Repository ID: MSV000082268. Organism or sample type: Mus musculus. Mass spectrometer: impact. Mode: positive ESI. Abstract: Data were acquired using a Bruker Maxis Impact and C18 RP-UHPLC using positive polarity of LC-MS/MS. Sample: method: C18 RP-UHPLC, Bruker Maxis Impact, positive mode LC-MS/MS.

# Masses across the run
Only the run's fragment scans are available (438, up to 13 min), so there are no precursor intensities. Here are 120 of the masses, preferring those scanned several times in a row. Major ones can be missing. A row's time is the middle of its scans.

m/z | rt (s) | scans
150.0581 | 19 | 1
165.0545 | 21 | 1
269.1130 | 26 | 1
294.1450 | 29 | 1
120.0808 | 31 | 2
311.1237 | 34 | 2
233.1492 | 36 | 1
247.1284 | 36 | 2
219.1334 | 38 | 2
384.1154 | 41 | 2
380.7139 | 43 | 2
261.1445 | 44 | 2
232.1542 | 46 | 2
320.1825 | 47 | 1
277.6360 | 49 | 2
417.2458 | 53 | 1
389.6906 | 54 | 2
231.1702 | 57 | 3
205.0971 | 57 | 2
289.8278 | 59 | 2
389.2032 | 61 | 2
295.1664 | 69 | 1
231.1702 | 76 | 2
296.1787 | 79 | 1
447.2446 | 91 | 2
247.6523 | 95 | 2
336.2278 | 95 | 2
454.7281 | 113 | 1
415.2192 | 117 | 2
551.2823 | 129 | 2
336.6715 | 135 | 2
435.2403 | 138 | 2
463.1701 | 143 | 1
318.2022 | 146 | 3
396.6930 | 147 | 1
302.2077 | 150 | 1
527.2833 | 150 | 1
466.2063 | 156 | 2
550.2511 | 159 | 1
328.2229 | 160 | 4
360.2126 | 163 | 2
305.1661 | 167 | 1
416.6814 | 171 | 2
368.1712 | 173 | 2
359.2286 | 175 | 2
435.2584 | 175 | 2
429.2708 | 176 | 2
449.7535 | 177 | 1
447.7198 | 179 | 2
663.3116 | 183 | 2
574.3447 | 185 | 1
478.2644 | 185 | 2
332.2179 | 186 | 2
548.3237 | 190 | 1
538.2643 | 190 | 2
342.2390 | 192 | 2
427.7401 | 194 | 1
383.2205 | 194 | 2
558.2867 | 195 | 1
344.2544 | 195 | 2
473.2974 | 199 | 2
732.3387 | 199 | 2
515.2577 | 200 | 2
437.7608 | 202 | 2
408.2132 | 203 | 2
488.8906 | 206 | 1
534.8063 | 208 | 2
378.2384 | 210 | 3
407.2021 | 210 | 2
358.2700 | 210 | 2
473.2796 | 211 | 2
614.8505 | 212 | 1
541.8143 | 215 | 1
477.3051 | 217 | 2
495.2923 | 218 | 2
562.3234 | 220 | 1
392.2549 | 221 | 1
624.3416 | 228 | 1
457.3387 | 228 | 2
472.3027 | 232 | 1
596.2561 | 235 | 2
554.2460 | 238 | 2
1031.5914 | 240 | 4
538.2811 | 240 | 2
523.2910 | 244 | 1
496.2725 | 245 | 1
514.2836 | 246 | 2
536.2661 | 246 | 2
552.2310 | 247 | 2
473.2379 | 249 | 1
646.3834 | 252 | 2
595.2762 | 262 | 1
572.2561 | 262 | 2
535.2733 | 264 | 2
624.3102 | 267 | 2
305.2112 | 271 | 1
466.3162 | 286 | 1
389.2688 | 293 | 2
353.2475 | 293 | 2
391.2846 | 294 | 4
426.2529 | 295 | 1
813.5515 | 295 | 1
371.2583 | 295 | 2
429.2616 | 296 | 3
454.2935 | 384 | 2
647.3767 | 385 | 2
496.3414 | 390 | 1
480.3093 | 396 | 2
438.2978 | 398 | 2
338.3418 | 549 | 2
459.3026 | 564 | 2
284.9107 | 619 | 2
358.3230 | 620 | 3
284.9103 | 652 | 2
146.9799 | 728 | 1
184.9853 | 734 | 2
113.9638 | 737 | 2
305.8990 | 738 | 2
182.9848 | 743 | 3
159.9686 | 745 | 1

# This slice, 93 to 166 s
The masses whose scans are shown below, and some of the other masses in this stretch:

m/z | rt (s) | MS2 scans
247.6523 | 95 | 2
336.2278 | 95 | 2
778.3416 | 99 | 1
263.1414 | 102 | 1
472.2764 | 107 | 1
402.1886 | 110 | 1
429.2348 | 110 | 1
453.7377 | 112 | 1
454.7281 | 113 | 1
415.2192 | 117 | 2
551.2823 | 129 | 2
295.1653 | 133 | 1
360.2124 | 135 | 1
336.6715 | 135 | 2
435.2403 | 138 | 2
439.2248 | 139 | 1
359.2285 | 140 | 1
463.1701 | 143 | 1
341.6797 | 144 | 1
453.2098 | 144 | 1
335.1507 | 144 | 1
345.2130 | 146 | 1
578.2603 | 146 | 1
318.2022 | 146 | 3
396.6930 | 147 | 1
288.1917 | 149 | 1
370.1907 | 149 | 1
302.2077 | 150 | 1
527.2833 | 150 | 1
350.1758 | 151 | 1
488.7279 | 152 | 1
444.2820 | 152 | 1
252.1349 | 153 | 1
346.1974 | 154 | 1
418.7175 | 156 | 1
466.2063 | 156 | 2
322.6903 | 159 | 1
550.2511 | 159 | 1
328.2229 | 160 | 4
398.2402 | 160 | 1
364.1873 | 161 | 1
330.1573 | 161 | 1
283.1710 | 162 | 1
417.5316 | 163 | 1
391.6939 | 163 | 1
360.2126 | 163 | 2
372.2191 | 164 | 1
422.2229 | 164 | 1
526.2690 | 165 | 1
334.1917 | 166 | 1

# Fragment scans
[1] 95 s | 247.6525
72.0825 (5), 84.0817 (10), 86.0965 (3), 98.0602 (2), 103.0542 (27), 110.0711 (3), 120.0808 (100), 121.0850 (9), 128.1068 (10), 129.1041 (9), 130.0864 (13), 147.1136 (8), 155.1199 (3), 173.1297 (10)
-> Formula: undetermined. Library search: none.

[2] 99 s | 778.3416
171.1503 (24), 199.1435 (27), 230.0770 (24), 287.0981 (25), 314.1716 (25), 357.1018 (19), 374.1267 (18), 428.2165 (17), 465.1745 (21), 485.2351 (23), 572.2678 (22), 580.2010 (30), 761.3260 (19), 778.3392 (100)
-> C30H52N9O13S+; most likely C30H51N9O13S as [M+H]+. No structure assigned.
Peaks:
778.3392: C30H52N9O13S+ precursor
199.1435: C10H19N2O2+
Possible structures for C30H51N9O13S [M+H]+ (probability):
CSCCC(NC(=O)CNC(=O)C(CO)NC(=O)CNC(=O)C(CC(N)=O)NC(=O)C(CC(=O)O)NC(=O)C(NC(=O)C(N)C(C)C)C(C)C)C(=O)O (in silico): 18%
none of these: 82%

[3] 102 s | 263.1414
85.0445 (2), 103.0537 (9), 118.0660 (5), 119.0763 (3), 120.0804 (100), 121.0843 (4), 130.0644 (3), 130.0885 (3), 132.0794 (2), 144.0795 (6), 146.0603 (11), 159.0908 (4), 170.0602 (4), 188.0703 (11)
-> By mass alone: 103.0537 C8H7+. Formula: undetermined. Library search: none.

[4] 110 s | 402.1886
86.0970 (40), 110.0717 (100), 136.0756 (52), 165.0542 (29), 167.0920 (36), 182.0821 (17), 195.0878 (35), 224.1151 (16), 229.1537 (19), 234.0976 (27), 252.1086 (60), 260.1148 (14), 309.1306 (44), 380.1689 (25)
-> By mass alone: 136.0756 C8H10NO+, 110.0717 C5H8N3+, 86.0970 C5H12N+. Possible markers: 136.0756 (tyrosine immonium), 110.0717 (histidine immonium), 86.0970 (leucine or isoleucine immonium). Formula: undetermined. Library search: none.

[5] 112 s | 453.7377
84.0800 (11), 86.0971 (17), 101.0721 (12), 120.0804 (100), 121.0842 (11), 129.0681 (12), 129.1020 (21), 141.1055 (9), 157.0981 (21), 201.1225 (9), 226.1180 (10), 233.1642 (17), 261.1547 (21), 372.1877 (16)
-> Formula: undetermined. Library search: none.

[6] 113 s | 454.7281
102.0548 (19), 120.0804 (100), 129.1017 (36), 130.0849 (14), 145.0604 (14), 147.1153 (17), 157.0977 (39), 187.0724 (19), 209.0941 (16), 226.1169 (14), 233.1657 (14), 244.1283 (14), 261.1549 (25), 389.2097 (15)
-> By mass alone: 145.0604 C5H9N2O3+, 102.0548 C4H8NO2+. Formula: undetermined. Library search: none.

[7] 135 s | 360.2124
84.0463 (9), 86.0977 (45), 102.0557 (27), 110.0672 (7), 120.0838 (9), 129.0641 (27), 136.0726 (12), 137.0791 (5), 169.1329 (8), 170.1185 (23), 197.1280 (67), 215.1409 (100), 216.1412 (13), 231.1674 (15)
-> C16H30N3O6+; most likely C16H29N3O6 as [M+H]+. No structure assigned. A better scan would help confirm this.
Peaks:
215.1409: C13H17N3+•
197.1280: C10H17N2O2+
169.1329: C9H17N2O+
102.0557: C4H8NO2+

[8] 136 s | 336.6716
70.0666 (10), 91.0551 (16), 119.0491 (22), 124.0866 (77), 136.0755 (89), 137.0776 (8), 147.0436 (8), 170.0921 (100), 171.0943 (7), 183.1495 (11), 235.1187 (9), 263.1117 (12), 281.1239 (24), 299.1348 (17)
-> By mass alone: 136.0755 C8H10NO+, 124.0866 C6H10N3+. Possible markers: 136.0755 (tyrosine immonium). Formula: undetermined. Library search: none.

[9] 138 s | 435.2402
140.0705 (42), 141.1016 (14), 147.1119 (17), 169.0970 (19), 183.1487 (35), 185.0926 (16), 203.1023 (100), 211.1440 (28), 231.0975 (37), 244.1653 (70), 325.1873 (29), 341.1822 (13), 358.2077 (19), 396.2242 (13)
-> Reads as magnesium adduct ion (MgC15H38N3O8Na+).

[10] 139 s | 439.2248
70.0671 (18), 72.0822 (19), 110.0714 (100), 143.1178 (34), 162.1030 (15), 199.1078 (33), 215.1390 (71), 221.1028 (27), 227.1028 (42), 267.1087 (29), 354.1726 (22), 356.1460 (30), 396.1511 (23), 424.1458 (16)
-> By mass alone: 162.1030 C9H12N3+, 143.1178 C7H15N2O+, 110.0714 C5H8N3+. Possible markers: 110.0714 (histidine immonium). Formula: undetermined. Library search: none.

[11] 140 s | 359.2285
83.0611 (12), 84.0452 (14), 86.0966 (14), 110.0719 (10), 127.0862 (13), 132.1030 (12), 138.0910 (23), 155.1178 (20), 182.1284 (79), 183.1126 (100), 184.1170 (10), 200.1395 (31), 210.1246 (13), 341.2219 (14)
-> [M+H]+ of C16H30N4O5; a weak lead is Gln-Val-Leu, CC(C)CC(NC(=O)C(NC(=O)C(N)CCC(N)=O)C(C)C)C(=O)O or something close to it.
Peaks:
210.1246: C12H18O3+•
200.1395: C9H18N3O2+
183.1126: C9H15N2O2+
182.1284: C9H16N3O+
155.1178: C8H15N2O+
138.0910: C8H12NO+
127.0862: C6H11N2O+
110.0719: C5H8N3+
86.0966: C5H12N+
84.0452: C4H6NO+
83.0611: C4H7N2+
Possible structures for C16H30N4O5 [M+H]+ (probability):
Gln-Val-Leu, CC(C)CC(NC(=O)C(NC(=O)C(N)CCC(N)=O)C(C)C)C(=O)O: 37%
Gln-Val-Ile, CCC(C)C(NC(=O)C(NC(=O)C(N)CCC(N)=O)C(C)C)C(=O)O: 11%
none of these: 52%

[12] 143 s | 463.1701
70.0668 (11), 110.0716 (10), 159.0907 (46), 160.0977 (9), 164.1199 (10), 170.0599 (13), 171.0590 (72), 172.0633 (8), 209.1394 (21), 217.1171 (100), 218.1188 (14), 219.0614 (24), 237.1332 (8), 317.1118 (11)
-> Mass differences fit C6H10O4 to 317.1118. By mass alone: 110.0716 C5H8N3+. Formula: undetermined. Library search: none.

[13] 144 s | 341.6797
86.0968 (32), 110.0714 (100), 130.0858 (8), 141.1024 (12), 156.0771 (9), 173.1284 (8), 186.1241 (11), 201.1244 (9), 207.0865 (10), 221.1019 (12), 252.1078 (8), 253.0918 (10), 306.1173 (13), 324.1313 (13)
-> By mass alone: 141.1024 C7H13N2O+, 130.0858 C6H12NO2+, 110.0714 C5H8N3+, 86.0968 C5H12N+. Possible markers: 110.0714 (histidine immonium), 86.0968 (leucine or isoleucine immonium). Formula: undetermined. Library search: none.

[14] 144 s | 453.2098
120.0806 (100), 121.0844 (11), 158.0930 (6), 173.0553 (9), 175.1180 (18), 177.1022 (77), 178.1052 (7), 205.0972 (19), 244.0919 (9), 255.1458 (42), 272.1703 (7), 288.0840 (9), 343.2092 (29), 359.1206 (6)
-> By mass alone: 173.0553 C6H9N2O4+. Formula: undetermined. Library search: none.

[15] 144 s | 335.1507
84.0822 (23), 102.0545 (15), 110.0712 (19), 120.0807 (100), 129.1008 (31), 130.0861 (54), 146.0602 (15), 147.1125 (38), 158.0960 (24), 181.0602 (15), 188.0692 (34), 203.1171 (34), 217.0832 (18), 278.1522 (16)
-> By mass alone: 158.0960 C11H12N+, 130.0861 C6H12NO2+, 110.0712 C5H8N3+, 102.0545 C4H8NO2+. Possible markers: 110.0712 (histidine immonium). Candidate ion formulas, none certain: C19H19N4O2+, score 0.27. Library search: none.

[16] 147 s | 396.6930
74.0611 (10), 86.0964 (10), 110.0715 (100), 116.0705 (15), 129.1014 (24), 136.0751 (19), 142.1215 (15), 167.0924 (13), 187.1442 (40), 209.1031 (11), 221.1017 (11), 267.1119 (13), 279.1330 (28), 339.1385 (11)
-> By mass alone: 167.0924 C7H11N4O+, 116.0705 C5H10NO2+, 110.0715 C5H8N3+, 86.0964 C5H12N+. Possible markers: 110.0715 (histidine immonium). Formula: undetermined. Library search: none.

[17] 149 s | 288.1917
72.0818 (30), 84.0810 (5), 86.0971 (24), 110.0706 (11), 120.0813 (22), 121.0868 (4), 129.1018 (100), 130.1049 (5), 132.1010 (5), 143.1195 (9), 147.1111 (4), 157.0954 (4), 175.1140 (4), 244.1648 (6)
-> C13H26N3O4+; most likely C13H25N3O4 as [M+H]+. No structure assigned.
Peaks:
244.1648: C11H22N3O3+ loss of C2H4O
132.1010: C6H14NO2+
110.0706: C5H8N3+
86.0971: C5H12N+
84.0810: C5H10N+
Possible structures for C13H25N3O4 [M+H]+ (probability):
Gly-Val-Ile, CCC(C)C(NC(=O)C(NC(=O)CN)C(C)C)C(=O)O: 9%
Gly-Val-Leu, CC(C)CC(NC(=O)C(NC(=O)CN)C(C)C)C(=O)O: 7%
none of these: 84%

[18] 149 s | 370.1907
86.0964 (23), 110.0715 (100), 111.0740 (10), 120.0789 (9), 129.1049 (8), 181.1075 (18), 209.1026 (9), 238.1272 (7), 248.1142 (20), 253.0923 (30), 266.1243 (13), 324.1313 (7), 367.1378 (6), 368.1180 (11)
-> By mass alone: 110.0715 C5H8N3+, 86.0964 C5H12N+. Possible markers: 110.0715 (histidine immonium), 86.0964 (leucine or isoleucine immonium). Candidate ion formulas, none certain: C16H28N5O3S+, score 0.12. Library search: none.

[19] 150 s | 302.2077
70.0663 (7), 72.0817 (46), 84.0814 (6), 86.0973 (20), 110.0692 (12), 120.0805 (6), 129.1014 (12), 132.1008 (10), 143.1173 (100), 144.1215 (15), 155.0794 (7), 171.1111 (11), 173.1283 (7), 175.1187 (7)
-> C14H28N3O4+; most likely C14H27N3O4 as [M+H]+. No structure assigned. A better scan would help confirm this.
Peaks:
173.1283: C8H17N2O2+
143.1173: C7H15N2O+
86.0973: C5H12N+
84.0814: C5H10N+
Possible structures for C14H27N3O4 [M+H]+ (probability):
Ala-Leu-Val, CC(C)CC(NC(=O)C(C)N)C(=O)NC(C(=O)O)C(C)C: 11%
Ala-Ile-Val, CCC(C)C(NC(=O)C(C)N)C(=O)NC(C(=O)O)C(C)C: 10%
Leu-Ala-Val, CC(C)CC(N)C(=O)NC(C)C(=O)NC(C(=O)O)C(C)C: 3%
none of these: 76%

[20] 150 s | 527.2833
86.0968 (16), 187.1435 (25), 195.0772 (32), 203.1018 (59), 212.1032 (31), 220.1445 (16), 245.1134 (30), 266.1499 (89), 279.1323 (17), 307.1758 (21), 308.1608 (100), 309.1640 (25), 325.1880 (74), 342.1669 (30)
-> C23H39N6O8+; most likely C23H38N6O8 as [M+H]+. No structure assigned.
Peaks:
308.1608: C15H22N3O4+
279.1323: C12H17N5O3+•
266.1499: C13H20N3O3+
245.1134: C10H17N2O5+
220.1445: C12H18N3O+
212.1032: C9H14N3O3+
203.1018: C8H15N2O4+
195.0772: C9H11N2O3+
187.1435: C9H19N2O2+
86.0968: C5H12N+
Possible structures for C23H38N6O8 [M+H]+ (probability):
CC(C)CC(NC(=O)C1CCCN1C(=O)C(N)CC(N)=O)C(=O)N1CCCC1C(=O)NC(CO)C(=O)O (in silico): 7%
CCC(C)C(NC(=O)C1CCCN1C(=O)C(N)CC(N)=O)C(=O)N1CCCC1C(=O)NC(CO)C(=O)O (in silico): 4%
none of these: 89%

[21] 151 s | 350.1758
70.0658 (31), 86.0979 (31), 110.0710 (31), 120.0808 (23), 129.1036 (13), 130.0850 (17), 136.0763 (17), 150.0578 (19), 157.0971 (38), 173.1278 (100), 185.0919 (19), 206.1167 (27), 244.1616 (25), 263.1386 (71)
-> By mass alone: 157.0971 C7H13N2O2+, 110.0710 C5H8N3+. Possible markers: 110.0710 (histidine immonium). Formula: undetermined. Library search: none.

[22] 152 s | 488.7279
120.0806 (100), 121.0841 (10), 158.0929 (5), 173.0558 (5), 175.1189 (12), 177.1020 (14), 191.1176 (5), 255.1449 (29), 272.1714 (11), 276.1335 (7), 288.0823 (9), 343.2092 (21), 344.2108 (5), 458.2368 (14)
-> By mass alone: 173.0558 C6H9N2O4+. Formula: undetermined. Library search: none.

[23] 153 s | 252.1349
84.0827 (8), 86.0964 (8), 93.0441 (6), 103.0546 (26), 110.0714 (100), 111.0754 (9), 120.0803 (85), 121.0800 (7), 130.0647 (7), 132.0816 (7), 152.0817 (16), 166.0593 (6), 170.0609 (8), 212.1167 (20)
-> By mass alone: 152.0817 C7H10N3O+, 130.0647 C9H8N+, 110.0714 C5H8N3+, 103.0546 C8H7+, 86.0964 C5H12N+. Possible markers: 110.0714 (histidine immonium). Formula: undetermined. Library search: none.

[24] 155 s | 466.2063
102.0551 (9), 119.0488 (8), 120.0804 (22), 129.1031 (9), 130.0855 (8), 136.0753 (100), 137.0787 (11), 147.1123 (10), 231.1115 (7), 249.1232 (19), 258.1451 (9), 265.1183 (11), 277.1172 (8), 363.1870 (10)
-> By mass alone: 147.1123 C6H15N2O2+, 136.0753 C8H10NO+, 102.0551 C4H8NO2+. Possible markers: 136.0753 (tyrosine immonium). Formula: undetermined. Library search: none.

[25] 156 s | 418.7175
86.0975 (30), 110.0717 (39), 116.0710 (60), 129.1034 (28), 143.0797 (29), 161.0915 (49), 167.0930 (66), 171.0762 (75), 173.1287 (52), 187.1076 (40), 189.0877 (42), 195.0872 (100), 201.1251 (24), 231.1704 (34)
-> By mass alone: 173.1287 C8H17N2O2+, 171.0762 C7H11N2O3+, 167.0930 C7H11N4O+, 161.0915 C6H13N2O3+, 116.0710 C5H10NO2+, 110.0717 C5H8N3+. Possible markers: 110.0717 (histidine immonium). Formula: undetermined. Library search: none.

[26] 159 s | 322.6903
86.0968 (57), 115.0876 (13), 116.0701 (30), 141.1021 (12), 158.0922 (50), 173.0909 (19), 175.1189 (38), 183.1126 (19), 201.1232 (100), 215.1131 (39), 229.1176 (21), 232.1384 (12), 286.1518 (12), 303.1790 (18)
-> By mass alone: 116.0701 C5H10NO2+, 86.0968 C5H12N+. Possible markers: 86.0968 (leucine or isoleucine immonium). Formula: undetermined. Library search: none.

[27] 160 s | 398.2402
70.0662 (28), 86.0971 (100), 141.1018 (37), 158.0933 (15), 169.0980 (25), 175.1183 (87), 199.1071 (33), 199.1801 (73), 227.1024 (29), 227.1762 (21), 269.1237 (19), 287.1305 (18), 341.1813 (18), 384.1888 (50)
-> By mass alone: 141.1018 C7H13N2O+. Formula: undetermined. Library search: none.

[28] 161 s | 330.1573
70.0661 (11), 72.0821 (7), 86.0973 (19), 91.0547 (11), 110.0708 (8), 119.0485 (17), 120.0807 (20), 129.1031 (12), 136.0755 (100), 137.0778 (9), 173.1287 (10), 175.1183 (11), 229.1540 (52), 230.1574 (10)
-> By mass alone: 173.1287 C8H17N2O2+, 136.0755 C8H10NO+, 110.0708 C5H8N3+, 91.0547 C7H7+. Possible markers: 136.0755 (tyrosine immonium). Formula: undetermined. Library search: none.

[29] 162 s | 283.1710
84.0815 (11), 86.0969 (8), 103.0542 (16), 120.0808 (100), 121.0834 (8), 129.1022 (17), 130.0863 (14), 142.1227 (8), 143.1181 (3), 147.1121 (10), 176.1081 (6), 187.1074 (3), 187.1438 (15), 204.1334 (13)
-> By mass alone: 103.0542 C8H7+, 86.0969 C5H12N+. Formula: undetermined. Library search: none.

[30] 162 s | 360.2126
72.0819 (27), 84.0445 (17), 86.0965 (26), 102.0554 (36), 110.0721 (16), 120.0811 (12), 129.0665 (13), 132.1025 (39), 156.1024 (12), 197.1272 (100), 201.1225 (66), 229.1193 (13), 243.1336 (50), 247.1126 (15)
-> Ion formula C16H30N3O6+; adduct and structure open.
Peaks:
243.1336: C11H19N2O4+
201.1225: C9H17N2O3+
156.1024: C8H14NO2+
132.1025: C6H14NO2+
129.0665: C5H9N2O2+
110.0721: C5H8N3+
102.0554: C4H8NO2+
86.0965: C5H12N+
84.0445: C4H6NO+

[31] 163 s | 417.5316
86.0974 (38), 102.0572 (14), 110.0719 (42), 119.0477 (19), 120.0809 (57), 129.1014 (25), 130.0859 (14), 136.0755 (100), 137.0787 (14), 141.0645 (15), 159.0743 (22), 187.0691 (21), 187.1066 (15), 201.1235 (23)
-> By mass alone: 136.0755 C8H10NO+, 130.0859 C6H12NO2+. Possible markers: 136.0755 (tyrosine immonium). Formula: undetermined. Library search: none.

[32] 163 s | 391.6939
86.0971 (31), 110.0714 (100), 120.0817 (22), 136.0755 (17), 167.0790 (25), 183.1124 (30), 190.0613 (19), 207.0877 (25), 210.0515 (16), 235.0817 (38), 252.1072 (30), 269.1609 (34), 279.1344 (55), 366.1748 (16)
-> By mass alone: 136.0755 C8H10NO+, 110.0714 C5H8N3+. Possible markers: 136.0755 (tyrosine immonium), 110.0714 (histidine immonium). Formula: undetermined. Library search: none.

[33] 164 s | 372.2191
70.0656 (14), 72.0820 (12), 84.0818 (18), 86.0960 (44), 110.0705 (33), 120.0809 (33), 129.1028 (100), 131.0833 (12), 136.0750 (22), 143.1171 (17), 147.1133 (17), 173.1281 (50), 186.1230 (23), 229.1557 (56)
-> By mass alone: 147.1133 C6H15N2O2+, 86.0960 C5H12N+, 70.0656 C4H8N+. Possible markers: 86.0960 (leucine or isoleucine immonium). Formula: undetermined. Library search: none.

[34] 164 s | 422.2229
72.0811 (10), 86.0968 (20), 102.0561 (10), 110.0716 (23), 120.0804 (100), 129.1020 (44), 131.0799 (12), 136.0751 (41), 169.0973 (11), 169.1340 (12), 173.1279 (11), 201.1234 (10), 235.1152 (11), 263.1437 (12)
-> By mass alone: 169.1340 C9H17N2O+, 169.0973 C8H13N2O2+, 110.0716 C5H8N3+, 86.0968 C5H12N+, 72.0811 C4H10N+. Possible markers: 110.0716 (histidine immonium), 86.0968 (leucine or isoleucine immonium). Formula: undetermined. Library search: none.

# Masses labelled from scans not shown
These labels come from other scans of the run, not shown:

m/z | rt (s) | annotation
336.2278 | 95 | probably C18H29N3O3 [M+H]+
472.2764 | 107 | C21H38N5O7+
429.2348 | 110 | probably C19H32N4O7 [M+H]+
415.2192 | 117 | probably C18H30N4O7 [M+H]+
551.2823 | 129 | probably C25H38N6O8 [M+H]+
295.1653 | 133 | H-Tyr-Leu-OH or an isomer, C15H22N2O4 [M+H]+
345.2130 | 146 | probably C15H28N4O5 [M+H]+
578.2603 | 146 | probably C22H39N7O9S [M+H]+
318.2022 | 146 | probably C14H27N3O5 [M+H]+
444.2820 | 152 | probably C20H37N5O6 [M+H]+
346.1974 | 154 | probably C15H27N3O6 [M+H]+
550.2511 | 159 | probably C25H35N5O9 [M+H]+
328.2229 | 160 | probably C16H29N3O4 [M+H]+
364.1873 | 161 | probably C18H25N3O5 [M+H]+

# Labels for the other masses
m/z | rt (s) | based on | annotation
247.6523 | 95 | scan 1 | unlabelled
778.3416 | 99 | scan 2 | probably C30H51N9O13S [M+H]+
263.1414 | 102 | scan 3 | unlabelled
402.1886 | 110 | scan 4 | unlabelled
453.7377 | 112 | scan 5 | unlabelled
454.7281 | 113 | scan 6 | unlabelled
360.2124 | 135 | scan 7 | probably C16H29N3O6 [M+H]+
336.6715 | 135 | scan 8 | unlabelled
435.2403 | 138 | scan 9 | probably a magnesium adduct ion
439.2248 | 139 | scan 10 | unlabelled
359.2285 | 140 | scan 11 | tentatively Gln-Val-Leu or an isomer, C16H30N4O5 [M+H]+
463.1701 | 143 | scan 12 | unlabelled
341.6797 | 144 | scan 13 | unlabelled
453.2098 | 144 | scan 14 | unlabelled
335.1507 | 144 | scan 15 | unlabelled
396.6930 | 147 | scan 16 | unlabelled
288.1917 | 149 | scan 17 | probably C13H25N3O4 [M+H]+
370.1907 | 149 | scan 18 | unlabelled
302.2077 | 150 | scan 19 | probably C14H27N3O4 [M+H]+
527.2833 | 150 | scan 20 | probably C23H38N6O8 [M+H]+
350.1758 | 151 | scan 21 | unlabelled
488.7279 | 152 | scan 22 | unlabelled
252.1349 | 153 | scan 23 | unlabelled
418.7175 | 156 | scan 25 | unlabelled
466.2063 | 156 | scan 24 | unlabelled
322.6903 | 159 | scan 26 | unlabelled
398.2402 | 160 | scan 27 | unlabelled
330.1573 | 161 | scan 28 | unlabelled
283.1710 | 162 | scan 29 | unlabelled
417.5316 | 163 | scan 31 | unlabelled
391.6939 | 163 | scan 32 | unlabelled
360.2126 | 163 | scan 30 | C16H30N3O6+
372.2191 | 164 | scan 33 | unlabelled
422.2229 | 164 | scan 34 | unlabelled
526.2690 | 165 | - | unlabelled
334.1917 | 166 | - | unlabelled